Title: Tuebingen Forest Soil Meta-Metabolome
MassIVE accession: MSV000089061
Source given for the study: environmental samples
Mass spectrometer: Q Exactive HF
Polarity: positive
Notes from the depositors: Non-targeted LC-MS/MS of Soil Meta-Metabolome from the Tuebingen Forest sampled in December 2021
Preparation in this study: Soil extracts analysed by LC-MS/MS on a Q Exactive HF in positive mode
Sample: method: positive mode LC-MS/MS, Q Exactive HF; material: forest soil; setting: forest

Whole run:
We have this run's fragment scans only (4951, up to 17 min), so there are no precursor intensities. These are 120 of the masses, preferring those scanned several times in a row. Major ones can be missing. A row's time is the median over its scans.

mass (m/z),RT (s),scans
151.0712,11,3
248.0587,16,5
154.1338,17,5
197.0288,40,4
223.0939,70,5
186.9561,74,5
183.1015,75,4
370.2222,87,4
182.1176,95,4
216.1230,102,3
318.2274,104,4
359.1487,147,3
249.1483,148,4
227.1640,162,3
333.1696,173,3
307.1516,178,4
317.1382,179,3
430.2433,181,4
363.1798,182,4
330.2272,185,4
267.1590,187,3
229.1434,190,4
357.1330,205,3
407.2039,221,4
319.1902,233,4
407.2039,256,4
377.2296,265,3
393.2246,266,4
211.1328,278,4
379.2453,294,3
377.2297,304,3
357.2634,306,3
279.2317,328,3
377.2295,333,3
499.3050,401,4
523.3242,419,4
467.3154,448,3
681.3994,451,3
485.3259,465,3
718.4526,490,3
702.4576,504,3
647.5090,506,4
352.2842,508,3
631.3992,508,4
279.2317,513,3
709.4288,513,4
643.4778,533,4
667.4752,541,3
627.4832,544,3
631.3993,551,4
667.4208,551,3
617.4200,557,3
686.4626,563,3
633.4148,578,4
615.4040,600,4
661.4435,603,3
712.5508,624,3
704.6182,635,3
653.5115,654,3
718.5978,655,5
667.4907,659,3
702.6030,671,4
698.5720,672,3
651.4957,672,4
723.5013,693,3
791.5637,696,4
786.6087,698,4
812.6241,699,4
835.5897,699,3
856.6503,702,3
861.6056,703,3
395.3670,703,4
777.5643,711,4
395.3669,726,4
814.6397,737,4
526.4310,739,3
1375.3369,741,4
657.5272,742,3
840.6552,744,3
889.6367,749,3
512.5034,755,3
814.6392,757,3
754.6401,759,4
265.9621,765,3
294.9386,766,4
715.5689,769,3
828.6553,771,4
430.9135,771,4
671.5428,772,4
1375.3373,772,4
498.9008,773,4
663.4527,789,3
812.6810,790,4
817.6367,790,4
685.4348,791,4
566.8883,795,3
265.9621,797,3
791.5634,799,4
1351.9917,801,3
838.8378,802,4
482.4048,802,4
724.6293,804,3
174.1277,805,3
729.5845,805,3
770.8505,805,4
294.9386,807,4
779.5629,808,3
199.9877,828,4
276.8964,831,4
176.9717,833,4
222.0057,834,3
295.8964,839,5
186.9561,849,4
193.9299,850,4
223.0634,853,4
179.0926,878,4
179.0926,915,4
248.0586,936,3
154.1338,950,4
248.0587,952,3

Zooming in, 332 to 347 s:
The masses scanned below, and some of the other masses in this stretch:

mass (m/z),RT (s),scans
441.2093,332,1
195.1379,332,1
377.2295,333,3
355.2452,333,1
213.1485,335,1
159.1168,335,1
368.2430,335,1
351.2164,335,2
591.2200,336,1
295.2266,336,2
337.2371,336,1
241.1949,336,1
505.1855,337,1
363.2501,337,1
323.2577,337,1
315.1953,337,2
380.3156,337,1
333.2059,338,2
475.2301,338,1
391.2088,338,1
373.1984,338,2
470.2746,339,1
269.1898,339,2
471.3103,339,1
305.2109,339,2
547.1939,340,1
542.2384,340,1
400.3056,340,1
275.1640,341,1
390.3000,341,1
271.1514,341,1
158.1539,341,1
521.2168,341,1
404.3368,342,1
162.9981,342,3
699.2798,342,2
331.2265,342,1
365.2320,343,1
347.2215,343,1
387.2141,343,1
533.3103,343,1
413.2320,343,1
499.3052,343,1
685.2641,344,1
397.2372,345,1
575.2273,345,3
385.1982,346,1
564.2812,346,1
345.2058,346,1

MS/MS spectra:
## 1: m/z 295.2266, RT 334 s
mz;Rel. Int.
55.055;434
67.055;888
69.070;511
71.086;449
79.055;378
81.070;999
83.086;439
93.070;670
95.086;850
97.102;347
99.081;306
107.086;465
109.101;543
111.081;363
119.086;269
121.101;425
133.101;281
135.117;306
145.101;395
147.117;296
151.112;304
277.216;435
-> The ion is C18H31O3+.
Assigned peaks:
- 55.055 = C4H7+
- 67.055 = C5H7+
- 69.070 = C5H9+
- 71.086 = C5H11+
- 79.055 = C6H7+
- 81.070 = C6H9+
- 83.086 = C6H11+
- 93.070 = C7H9+
- 95.086 = C7H11+
- 97.102 = C7H13+ (loss of C11H18O3)
- 99.081 = C6H11O+ (loss of C12H20O2)
- 107.086 = C8H11+ (loss of C10H20O3)
- 109.101 = C8H13+ (loss of C10H18O3)
- 111.081 = C7H11O+ (loss of C11H20O2)
- 119.086 = C9H11+ (loss of C9H20O3)
- 151.112 = C10H15O+ (loss of C8H16O2)
- 277.216 = C18H29O2+ (loss of H2O)

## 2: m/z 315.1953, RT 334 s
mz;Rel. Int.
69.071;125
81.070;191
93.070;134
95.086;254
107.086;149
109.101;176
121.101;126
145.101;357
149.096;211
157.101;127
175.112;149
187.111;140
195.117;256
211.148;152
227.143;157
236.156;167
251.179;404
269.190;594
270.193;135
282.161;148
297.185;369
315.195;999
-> The ion is C20H27O3+. Likely class: Prenol lipids.
Assigned peaks:
- 69.071 = C5H9+
- 81.070 = C6H9+
- 93.070 = C7H9+
- 95.086 = C7H11+
- 107.086 = C8H11+
- 109.101 = C8H13+
- 175.112 = C12H15O+ (loss of C8H12O2)
- 187.111 = C13H15O+ (loss of C7H12O2)
- 195.117 = C15H15+ (loss of C5H12O3)
- 211.148 = C16H19+ (loss of C4H8O3)
- 227.143 = C16H19O+ (loss of C4H8O2)
- 236.156 = C18H20+•
- 251.179 = C19H23+ (loss of CH2O2 + H2O)
- 269.190 = C19H25O+ (loss of CH2O2)
- 282.161 = C19H22O2+•
- 297.185 = C20H25O2+ (loss of H2O)
- 315.195 = precursor

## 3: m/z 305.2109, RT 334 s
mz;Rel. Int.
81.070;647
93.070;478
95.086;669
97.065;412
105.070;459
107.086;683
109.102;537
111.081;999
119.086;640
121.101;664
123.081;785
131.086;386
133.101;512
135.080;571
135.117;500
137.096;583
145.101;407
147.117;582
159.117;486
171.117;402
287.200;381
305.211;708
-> The ion is C19H29O3+.
Assigned peaks:
- 81.070 = C6H9+
- 93.070 = C7H9+
- 95.086 = C7H11+
- 97.065 = C6H9O+
- 105.070 = C8H9+
- 107.086 = C8H11+ (loss of C11H18O3)
- 109.102 = C8H13+ (loss of C11H16O3)
- 111.081 = C7H11O+ (loss of C12H18O2)
- 119.086 = C9H11+ (loss of C10H18O3)
- 123.081 = C8H11O+ (loss of C11H18O2)
- 135.080 = C9H11O+ (loss of C10H18O2)
- 137.096 = C9H13O+ (loss of C10H16O2)
- 287.200 = C19H27O2+ (loss of H2O)
- 305.211 = precursor

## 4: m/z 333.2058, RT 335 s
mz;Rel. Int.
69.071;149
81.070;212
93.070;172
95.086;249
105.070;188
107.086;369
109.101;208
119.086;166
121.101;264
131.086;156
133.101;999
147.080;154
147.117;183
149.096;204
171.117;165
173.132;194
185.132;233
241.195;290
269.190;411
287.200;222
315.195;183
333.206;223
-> Ion C20H29O4+, likely [M+H]+ of C20H28O4; structure open.
Assigned peaks:
- 69.071 = C5H9+
- 81.070 = C6H9+
- 93.070 = C7H9+
- 95.086 = C7H11+
- 105.070 = C8H9+
- 107.086 = C8H11+
- 109.101 = C8H13+
- 119.086 = C9H11+
- 147.080 = C10H11O+ (loss of C10H18O3)
- 185.132 = C14H17+ (loss of C6H12O4)
- 241.195 = C18H25+ (loss of C2H4O4)
- 269.190 = C19H25O+ (loss of CH2O2 + H2O)
- 287.200 = C19H27O2+ (loss of CH2O2)
- 315.195 = C20H27O3+ (loss of H2O)
- 333.206 = precursor

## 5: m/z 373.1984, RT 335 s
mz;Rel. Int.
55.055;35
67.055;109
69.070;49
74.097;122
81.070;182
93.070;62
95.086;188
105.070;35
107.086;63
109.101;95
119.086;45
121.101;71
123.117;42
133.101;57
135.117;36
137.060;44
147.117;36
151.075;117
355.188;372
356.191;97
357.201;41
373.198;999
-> Ion C20H30NaO5+, likely [M+Na]+ of C20H30O5; structure open.
Chance of each structure for C20H30O5 [M+Na]+:
- CC1C(=O)C23CCC4C(C)(C(=O)O)CCCC4(C)C2(O)CC(O)C1C3, p=0.05
- Marrubic acid, CC1CC(O)C2C(C)(C(=O)O)CCCC2(C)C1(O)CCc1ccoc1, p=0.05
- none of these, p=0.90
Assigned peaks:
- 55.055 = C4H7+
- 67.055 = C5H7+
- 69.070 = C5H9+
- 81.070 = C6H9+
- 93.070 = C7H9+
- 95.086 = C7H11+
- 105.070 = C8H9+
- 107.086 = C8H11+
- 109.101 = C8H13+
- 119.086 = C9H11+
- 137.060 = C8H9O2+
- 151.075 = C9H11O2+
- 355.188 = C20H28NaO4+ (loss of H2O)
- 373.198 = precursor

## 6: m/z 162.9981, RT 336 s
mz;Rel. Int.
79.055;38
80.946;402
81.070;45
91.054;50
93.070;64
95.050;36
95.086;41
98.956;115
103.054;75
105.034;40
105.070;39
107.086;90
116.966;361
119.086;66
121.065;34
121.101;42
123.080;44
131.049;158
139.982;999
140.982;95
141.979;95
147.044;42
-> Reads as inorganic or metal-containing ion.

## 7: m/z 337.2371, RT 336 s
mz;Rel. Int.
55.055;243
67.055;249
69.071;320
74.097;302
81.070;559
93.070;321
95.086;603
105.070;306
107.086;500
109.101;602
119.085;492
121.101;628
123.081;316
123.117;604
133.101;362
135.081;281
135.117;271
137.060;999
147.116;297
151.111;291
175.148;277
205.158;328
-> The ion is C20H33O4+.
Assigned peaks:
- 55.055 = C4H7+
- 67.055 = C5H7+
- 69.071 = C5H9+
- 81.070 = C6H9+
- 93.070 = C7H9+
- 95.086 = C7H11+
- 105.070 = C8H9+
- 107.086 = C8H11+
- 109.101 = C8H13+
- 119.085 = C9H11+
- 123.081 = C8H11O+
- 135.081 = C9H11O+
- 137.060 = C8H9O2+
- 151.111 = C10H15O+ (loss of C10H18O3)
- 175.148 = C13H19+ (loss of C7H14O4)
- 205.158 = C14H21O+ (loss of C6H12O3)

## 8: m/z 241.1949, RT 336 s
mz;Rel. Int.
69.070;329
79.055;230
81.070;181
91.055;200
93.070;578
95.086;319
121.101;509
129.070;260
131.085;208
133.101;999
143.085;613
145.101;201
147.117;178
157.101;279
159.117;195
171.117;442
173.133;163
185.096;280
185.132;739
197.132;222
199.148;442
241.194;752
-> The ion is C18H25+.
Assigned peaks:
- 69.070 = C5H9+ (loss of C13H16)
- 79.055 = C6H7+ (loss of C12H18)
- 81.070 = C6H9+ (loss of C12H16)
- 91.055 = C7H7+ (loss of C11H18)
- 93.070 = C7H9+ (loss of C11H16)
- 95.086 = C7H11+ (loss of C11H14)
- 129.070 = C10H9+ (loss of C8H16)
- 143.085 = C11H11+ (loss of C7H14)
- 185.132 = C14H17+ (loss of C4H8)
- 197.132 = C15H17+ (loss of C3H8)
- 199.148 = C15H19+ (loss of C3H6)
- 241.194 = precursor

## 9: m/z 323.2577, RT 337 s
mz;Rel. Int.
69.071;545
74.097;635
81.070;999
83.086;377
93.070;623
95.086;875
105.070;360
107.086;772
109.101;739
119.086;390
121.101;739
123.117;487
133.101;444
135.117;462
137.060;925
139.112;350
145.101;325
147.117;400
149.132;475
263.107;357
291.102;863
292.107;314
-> Ion C20H35O3+, likely [M+H]+ of C20H34O3; structure open.
Assigned peaks:
- 69.071 = C5H9+
- 81.070 = C6H9+
- 83.086 = C6H11+
- 93.070 = C7H9+
- 95.086 = C7H11+
- 105.070 = C8H9+
- 107.086 = C8H11+
- 109.101 = C8H13+
- 119.086 = C9H11+
- 137.060 = C8H9O2+ (loss of C12H26O)
- 139.112 = C9H15O+ (loss of C11H20O2)
- 149.132 = C11H17+ (loss of C9H18O3)

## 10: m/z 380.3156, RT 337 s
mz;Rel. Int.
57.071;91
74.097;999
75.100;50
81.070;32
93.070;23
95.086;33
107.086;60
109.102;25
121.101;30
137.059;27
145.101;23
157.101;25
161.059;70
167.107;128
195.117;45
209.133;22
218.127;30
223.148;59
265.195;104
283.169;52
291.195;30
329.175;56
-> The ion is C23H42NO3+.
Assigned peaks:
- 57.071 = C4H9+
- 74.097 = C4H12N+
- 107.086 = C8H11+
- 161.059 = C10H9O2+
- 167.107 = C10H15O2+
- 195.117 = C15H15+

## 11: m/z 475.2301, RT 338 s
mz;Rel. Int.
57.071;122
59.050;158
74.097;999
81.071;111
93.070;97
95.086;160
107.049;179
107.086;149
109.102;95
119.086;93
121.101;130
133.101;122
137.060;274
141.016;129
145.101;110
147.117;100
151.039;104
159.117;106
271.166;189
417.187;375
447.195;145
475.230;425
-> Ion C24H36NaO8+, likely [M+Na]+ of C24H36O8; structure open. Another ion of the same compound would help confirm this.
Assigned peaks:
- 57.071 = C4H9+
- 59.050 = C3H7O+
- 81.071 = C6H9+
- 93.070 = C7H9+
- 95.086 = C7H11+
- 107.049 = C7H7O+
- 107.086 = C8H11+
- 109.102 = C8H13+
- 119.086 = C9H11+
- 137.060 = C8H9O2+
- 141.016 = C4H6NaO4+
- 151.039 = C8H7O3+
- 271.166 = C16H24NaO2+
- 475.230 = precursor

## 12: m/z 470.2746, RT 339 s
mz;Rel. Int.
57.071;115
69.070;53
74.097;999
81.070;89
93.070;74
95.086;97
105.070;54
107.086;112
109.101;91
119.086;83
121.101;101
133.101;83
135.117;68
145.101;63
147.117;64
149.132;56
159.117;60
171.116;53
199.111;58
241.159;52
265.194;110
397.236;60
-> Appears at about the same time as scan 11, and together they fit one molecule, C24H36O8, as [M+Na]+ there and [M+NH4]+ here. The ion is then C24H40NO8+.
Assigned peaks:
- 57.071 = C4H9+
- 69.070 = C5H9+
- 81.070 = C6H9+
- 93.070 = C7H9+
- 95.086 = C7H11+
- 105.070 = C8H9+
- 107.086 = C8H11+
- 109.101 = C8H13+
- 119.086 = C9H11+
- 149.132 = C11H17+
- 199.111 = C14H15O+
- 241.159 = C17H21O+

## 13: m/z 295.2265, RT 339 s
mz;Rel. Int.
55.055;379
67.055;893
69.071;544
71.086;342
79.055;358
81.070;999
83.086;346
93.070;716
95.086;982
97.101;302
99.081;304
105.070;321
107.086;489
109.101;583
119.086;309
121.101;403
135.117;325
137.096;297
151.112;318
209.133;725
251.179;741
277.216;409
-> The ion is C18H31O3+.
Assigned peaks:
- 55.055 = C4H7+
- 67.055 = C5H7+
- 69.071 = C5H9+
- 71.086 = C5H11+
- 79.055 = C6H7+
- 81.070 = C6H9+
- 83.086 = C6H11+
- 93.070 = C7H9+
- 95.086 = C7H11+
- 97.101 = C7H13+ (loss of C11H18O3)
- 99.081 = C6H11O+ (loss of C12H20O2)
- 105.070 = C8H9+ (loss of C10H22O3)
- 107.086 = C8H11+ (loss of C10H20O3)
- 109.101 = C8H13+ (loss of C10H18O3)
- 119.086 = C9H11+ (loss of C9H20O3)
- 137.096 = C9H13O+ (loss of C9H18O2)
- 151.112 = C10H15O+ (loss of C8H16O2)
- 277.216 = C18H29O2+ (loss of H2O)

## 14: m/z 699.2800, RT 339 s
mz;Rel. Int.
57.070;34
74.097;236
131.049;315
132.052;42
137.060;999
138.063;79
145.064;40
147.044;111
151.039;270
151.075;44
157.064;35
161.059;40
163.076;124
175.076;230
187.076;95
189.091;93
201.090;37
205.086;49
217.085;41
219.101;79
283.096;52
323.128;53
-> Ion formula probably C40H43O11+.
Assigned peaks:
- 131.049 = C9H7O+
- 137.060 = C8H9O2+
- 147.044 = C9H7O2+
- 151.039 = C8H7O3+
- 151.075 = C9H11O2+
- 163.076 = C10H11O2+
- 175.076 = C11H11O2+
- 187.076 = C12H11O2+
- 189.091 = C12H13O2+
- 205.086 = C12H13O3+
- 219.101 = C13H15O3+
- 323.128 = C20H19O4+

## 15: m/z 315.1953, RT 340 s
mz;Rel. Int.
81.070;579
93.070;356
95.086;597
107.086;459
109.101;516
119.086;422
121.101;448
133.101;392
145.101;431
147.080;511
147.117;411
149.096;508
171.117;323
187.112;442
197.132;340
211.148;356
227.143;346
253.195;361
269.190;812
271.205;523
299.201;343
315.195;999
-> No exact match. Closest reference: 7-hydroxy-1,4a-dimethyl-9-oxo-7-propan-2-yl-2,3,4,4b,5,6,10,10a-octahydrophenanthrene-1-carboxylic acid, CC(C)C1(O)C=C2C(=O)CC3C(C)(C(=O)O)CCCC3(C)C2CC1 ([M+H-H2O]+ 317.2111), shifted by -2.0157 (-H2). Ion formula C20H27O3+. Treat the relationship as a lead only.
Assigned peaks:
- 81.070 = C6H9+
- 93.070 = C7H9+
- 95.086 = C7H11+
- 107.086 = C8H11+
- 109.101 = C8H13+
- 119.086 = C9H11+ (loss of C11H16O3)
- 147.080 = C10H11O+ (loss of C10H16O2)
- 187.112 = C13H15O+ (loss of C7H12O2)
- 197.132 = C15H17+ (loss of C5H10O3)
- 211.148 = C16H19+ (loss of C4H8O3)
- 253.195 = C19H25+ (loss of CH2O3)
- 269.190 = C19H25O+ (loss of CH2O2)
- 271.205 = C19H27O+ (loss of CO2)
- 315.195 = precursor

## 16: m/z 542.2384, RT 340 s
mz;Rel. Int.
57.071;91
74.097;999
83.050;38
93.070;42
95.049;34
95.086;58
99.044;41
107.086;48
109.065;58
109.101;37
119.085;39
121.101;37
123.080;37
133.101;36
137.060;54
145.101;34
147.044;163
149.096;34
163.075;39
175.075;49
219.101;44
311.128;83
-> Low-mass fragments fit 109.065 C7H9O+, 95.086 C7H11+.

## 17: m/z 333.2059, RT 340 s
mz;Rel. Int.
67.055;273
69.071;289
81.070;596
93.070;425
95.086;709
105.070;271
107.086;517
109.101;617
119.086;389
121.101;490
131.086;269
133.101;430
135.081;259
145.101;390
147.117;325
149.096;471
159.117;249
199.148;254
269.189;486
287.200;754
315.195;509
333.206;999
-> The ion is C20H29O4+.
Assigned peaks:
- 67.055 = C5H7+
- 69.071 = C5H9+
- 81.070 = C6H9+
- 93.070 = C7H9+
- 95.086 = C7H11+
- 105.070 = C8H9+
- 107.086 = C8H11+
- 109.101 = C8H13+
- 119.086 = C9H11+
- 135.081 = C9H11O+ (loss of C11H18O3)
- 199.148 = C15H19+ (loss of C5H10O4)
- 287.200 = C19H27O2+ (loss of CH2O2)
- 315.195 = C20H27O3+ (loss of H2O)
- 333.206 = precursor

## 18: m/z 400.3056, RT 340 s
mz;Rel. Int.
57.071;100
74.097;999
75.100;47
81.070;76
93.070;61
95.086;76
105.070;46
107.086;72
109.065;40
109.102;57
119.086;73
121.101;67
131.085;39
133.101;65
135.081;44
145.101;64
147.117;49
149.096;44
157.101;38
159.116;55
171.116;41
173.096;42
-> Ion formula probably C22H42NO5+.
Assigned peaks:
- 57.071 = C4H9+
- 81.070 = C6H9+
- 93.070 = C7H9+
- 95.086 = C7H11+
- 105.070 = C8H9+
- 107.086 = C8H11+
- 109.065 = C7H9O+
- 109.102 = C8H13+
- 119.086 = C9H11+
- 135.081 = C9H11O+
- 173.096 = C12H13O+

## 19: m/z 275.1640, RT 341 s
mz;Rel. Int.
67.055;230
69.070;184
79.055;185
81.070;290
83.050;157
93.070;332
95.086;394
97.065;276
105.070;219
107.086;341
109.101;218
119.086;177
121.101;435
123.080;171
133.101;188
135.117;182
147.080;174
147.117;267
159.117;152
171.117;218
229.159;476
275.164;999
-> The ion is C17H23O3+.
Assigned peaks:
- 67.055 = C5H7+
- 69.070 = C5H9+
- 79.055 = C6H7+ (loss of C11H16O3)
- 81.070 = C6H9+ (loss of C11H14O3)
- 83.050 = C5H7O+ (loss of C12H16O2)
- 93.070 = C7H9+ (loss of C10H14O3)
- 95.086 = C7H11+ (loss of C10H12O3)
- 97.065 = C6H9O+ (loss of C11H14O2)
- 105.070 = C8H9+ (loss of C9H14O3)
- 107.086 = C8H11+ (loss of C9H12O3)
- 109.101 = C8H13+ (loss of C9H10O3)
- 119.086 = C9H11+ (loss of C8H12O3)
- 123.080 = C8H11O+ (loss of C9H12O2)
- 147.080 = C10H11O+ (loss of C7H12O2)
- 229.159 = C16H21O+ (loss of CH2O2)
- 275.164 = precursor

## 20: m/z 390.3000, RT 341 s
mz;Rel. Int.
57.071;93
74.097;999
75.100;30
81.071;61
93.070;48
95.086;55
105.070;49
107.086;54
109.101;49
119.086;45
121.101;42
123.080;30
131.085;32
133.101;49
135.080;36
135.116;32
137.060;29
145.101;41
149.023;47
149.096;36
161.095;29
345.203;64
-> The ion is C24H40NO3+.
Assigned peaks:
- 57.071 = C4H9+
- 81.071 = C6H9+
- 93.070 = C7H9+
- 95.086 = C7H11+
- 105.070 = C8H9+
- 107.086 = C8H11+
- 109.101 = C8H13+
- 119.086 = C9H11+
- 149.023 = C8H5O3+

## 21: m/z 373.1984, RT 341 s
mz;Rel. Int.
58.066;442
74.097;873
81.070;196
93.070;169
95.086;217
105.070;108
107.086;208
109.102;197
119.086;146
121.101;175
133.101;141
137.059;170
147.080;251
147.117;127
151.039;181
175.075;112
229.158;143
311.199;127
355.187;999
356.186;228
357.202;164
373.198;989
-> Ion C20H30NaO5+, likely [M+Na]+ of C20H30O5; structure open.
Assigned peaks:
- 81.070 = C6H9+
- 93.070 = C7H9+
- 95.086 = C7H11+
- 105.070 = C8H9+
- 107.086 = C8H11+
- 109.102 = C8H13+
- 119.086 = C9H11+
- 137.059 = C8H9O2+
- 147.080 = C10H11O+
- 151.039 = C8H7O3+
- 175.075 = C11H11O2+ (loss of C9H19NaO3)
- 229.158 = C16H21O+ (loss of C4H9NaO4)
- 311.199 = C19H28NaO2+ (loss of CH2O3)
- 373.198 = precursor

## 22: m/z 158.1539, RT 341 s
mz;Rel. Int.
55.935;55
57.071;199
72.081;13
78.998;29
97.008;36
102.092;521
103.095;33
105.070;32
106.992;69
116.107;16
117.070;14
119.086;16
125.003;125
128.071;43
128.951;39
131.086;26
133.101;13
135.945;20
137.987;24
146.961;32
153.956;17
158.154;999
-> The ion is C9H20NO+.
Assigned peaks:
- 57.071 = C4H9+ (loss of C5H11NO)
- 102.092 = C5H12NO+ (loss of C4H8)
- 158.154 = precursor

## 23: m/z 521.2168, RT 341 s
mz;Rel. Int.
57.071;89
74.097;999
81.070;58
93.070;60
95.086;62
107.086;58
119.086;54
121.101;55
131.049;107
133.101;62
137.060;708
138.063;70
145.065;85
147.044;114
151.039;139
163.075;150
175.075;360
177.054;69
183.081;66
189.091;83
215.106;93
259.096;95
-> Low-mass fragments fit 119.086 C9H11+, 107.086 C8H11+, 93.070 C7H9+, 74.097 C4H12N+.

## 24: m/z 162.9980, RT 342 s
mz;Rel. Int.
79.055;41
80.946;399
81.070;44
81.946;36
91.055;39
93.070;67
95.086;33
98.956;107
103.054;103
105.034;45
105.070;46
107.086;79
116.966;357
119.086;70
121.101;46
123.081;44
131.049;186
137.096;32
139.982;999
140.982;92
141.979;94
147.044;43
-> Reads as inorganic or metal-containing ion.

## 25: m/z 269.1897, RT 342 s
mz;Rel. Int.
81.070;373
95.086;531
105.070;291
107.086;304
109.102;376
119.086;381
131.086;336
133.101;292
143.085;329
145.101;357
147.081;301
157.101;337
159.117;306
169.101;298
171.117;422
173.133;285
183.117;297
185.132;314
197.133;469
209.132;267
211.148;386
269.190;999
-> The ion is C19H25O+.
Assigned peaks:
- 81.070 = C6H9+ (loss of C13H16O)
- 95.086 = C7H11+ (loss of C12H14O)
- 105.070 = C8H9+ (loss of C11H16O)
- 107.086 = C8H11+ (loss of C11H14O)
- 109.102 = C8H13+ (loss of C11H12O)
- 119.086 = C9H11+ (loss of C10H14O)
- 143.085 = C11H11+ (loss of C8H14O)
- 147.081 = C10H11O+ (loss of C9H14)
- 169.101 = C13H13+ (loss of C6H12O)
- 183.117 = C14H15+ (loss of C5H10O)
- 185.132 = C14H17+ (loss of C5H8O)
- 197.133 = C15H17+ (loss of C4H8O)
- 209.132 = C16H17+ (loss of C3H8O)
- 211.148 = C16H19+ (loss of C3H6O)
- 269.190 = precursor

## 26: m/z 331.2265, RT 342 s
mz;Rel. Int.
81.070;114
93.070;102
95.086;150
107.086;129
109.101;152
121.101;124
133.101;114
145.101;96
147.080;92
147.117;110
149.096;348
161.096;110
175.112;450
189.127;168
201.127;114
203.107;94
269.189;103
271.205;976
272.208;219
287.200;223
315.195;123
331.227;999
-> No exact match. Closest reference: 9-hydroxy-1,4a-dimethyl-7-propan-2-yl-2,3,4,9,10,10a-hexahydrophenanthrene-1-carboxylic acid, CC(C)c1ccc2c(c1)C(O)CC1C(C)(C(=O)O)CCCC21C ([M+H]+ 317.2111), shifted by +14.0157 (+CH2). So [M+H]+ of C21H30O3. The scaffold is a hypothesis.
Assigned peaks:
- 81.070 = C6H9+
- 93.070 = C7H9+
- 95.086 = C7H11+
- 107.086 = C8H11+
- 109.101 = C8H13+
- 147.080 = C10H11O+ (loss of C11H20O2)
- 161.096 = C11H13O+ (loss of C10H18O2)
- 175.112 = C12H15O+ (loss of C9H16O2)
- 189.127 = C13H17O+ (loss of C8H14O2)
- 201.127 = C14H17O+ (loss of C7H14O2)
- 269.189 = C19H25O+ (loss of C2H6O2)
- 271.205 = C19H27O+ (loss of C2H4O2)
- 315.195 = C20H27O3+ (loss of CH4)
- 331.227 = precursor

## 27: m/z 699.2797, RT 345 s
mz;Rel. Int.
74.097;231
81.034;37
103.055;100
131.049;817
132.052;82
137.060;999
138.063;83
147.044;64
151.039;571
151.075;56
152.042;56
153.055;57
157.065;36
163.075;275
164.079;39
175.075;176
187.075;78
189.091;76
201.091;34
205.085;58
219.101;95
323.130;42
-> Ion formula probably C40H43O11+.
Assigned peaks:
- 103.055 = C8H7+
- 131.049 = C9H7O+
- 137.060 = C8H9O2+
- 147.044 = C9H7O2+
- 151.039 = C8H7O3+
- 151.075 = C9H11O2+
- 153.055 = C8H9O3+
- 163.075 = C10H11O2+
- 175.075 = C11H11O2+
- 187.075 = C12H11O2+
- 189.091 = C12H13O2+
- 205.085 = C12H13O3+
- 219.101 = C13H15O3+

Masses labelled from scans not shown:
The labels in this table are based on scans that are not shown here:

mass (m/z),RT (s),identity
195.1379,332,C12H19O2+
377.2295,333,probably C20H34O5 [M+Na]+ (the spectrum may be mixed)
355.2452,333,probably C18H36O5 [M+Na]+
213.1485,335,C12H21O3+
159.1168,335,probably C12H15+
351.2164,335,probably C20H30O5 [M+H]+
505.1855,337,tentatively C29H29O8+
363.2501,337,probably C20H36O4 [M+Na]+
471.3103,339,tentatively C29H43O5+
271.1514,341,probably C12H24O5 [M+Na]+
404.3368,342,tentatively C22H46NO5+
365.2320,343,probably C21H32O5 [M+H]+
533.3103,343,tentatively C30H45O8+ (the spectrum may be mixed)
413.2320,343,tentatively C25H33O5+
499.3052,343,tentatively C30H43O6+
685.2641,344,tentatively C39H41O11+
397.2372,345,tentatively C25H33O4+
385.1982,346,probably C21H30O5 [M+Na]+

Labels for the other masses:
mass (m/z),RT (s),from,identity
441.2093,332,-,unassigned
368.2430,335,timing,probably [M+NH4]+ of the molecule that gives 351.2164 (C20H30O5)
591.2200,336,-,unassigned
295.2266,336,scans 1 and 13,C18H31O3+
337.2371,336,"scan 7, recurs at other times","C20H33O4+ (perhaps background, or a peak's tail)"
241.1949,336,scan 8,C18H25+
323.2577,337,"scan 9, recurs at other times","probably C20H34O3 [M+H]+ (perhaps background, or a peak's tail)"
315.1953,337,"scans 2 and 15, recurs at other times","C20H27O3+ (perhaps background, or a peak's tail)"
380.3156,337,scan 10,C23H42NO3+
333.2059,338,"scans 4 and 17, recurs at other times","probably C20H28O4 [M+H]+ (perhaps background, or a peak's tail)"
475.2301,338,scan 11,probably C24H36O8 [M+Na]+
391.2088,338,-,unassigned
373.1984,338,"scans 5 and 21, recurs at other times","probably C20H30O5 [M+Na]+ (perhaps background, or a peak's tail)"
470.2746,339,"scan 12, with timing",probably [M+NH4]+ of the molecule that gives 475.2301 (C24H36O8)
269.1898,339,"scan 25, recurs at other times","C19H25O+ (perhaps background, or a peak's tail)"
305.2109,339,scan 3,C19H29O3+
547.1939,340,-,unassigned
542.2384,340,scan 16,unassigned
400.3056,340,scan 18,tentatively C22H42NO5+
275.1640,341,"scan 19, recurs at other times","C17H23O3+ (perhaps background, or a peak's tail)"
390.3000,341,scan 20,C24H40NO3+
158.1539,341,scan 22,C9H20NO+
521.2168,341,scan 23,unassigned
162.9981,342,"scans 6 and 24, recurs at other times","probably an inorganic or metal-containing ion (perhaps background, or a peak's tail)"
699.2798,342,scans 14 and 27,tentatively C40H43O11+
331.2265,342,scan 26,probably C21H30O3 [M+H]+
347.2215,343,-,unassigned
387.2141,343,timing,probably [M+Na]+ of the molecule that gives 365.2320 (C21H32O5)
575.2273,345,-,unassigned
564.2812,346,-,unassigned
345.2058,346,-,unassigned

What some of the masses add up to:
- At 335 s, 2 masses probably come from one molecule, C20H30O5: 351.2164 [M+H]+ and 368.2430 [M+NH4]+.
- At 338 s, 2 masses probably come from one molecule, C24H36O8: 475.2301 [M+Na]+ and 470.2746 [M+NH4]+.
- At 343 s, 2 masses probably come from one molecule, C21H32O5: 365.2320 [M+H]+ and 387.2141 [M+Na]+.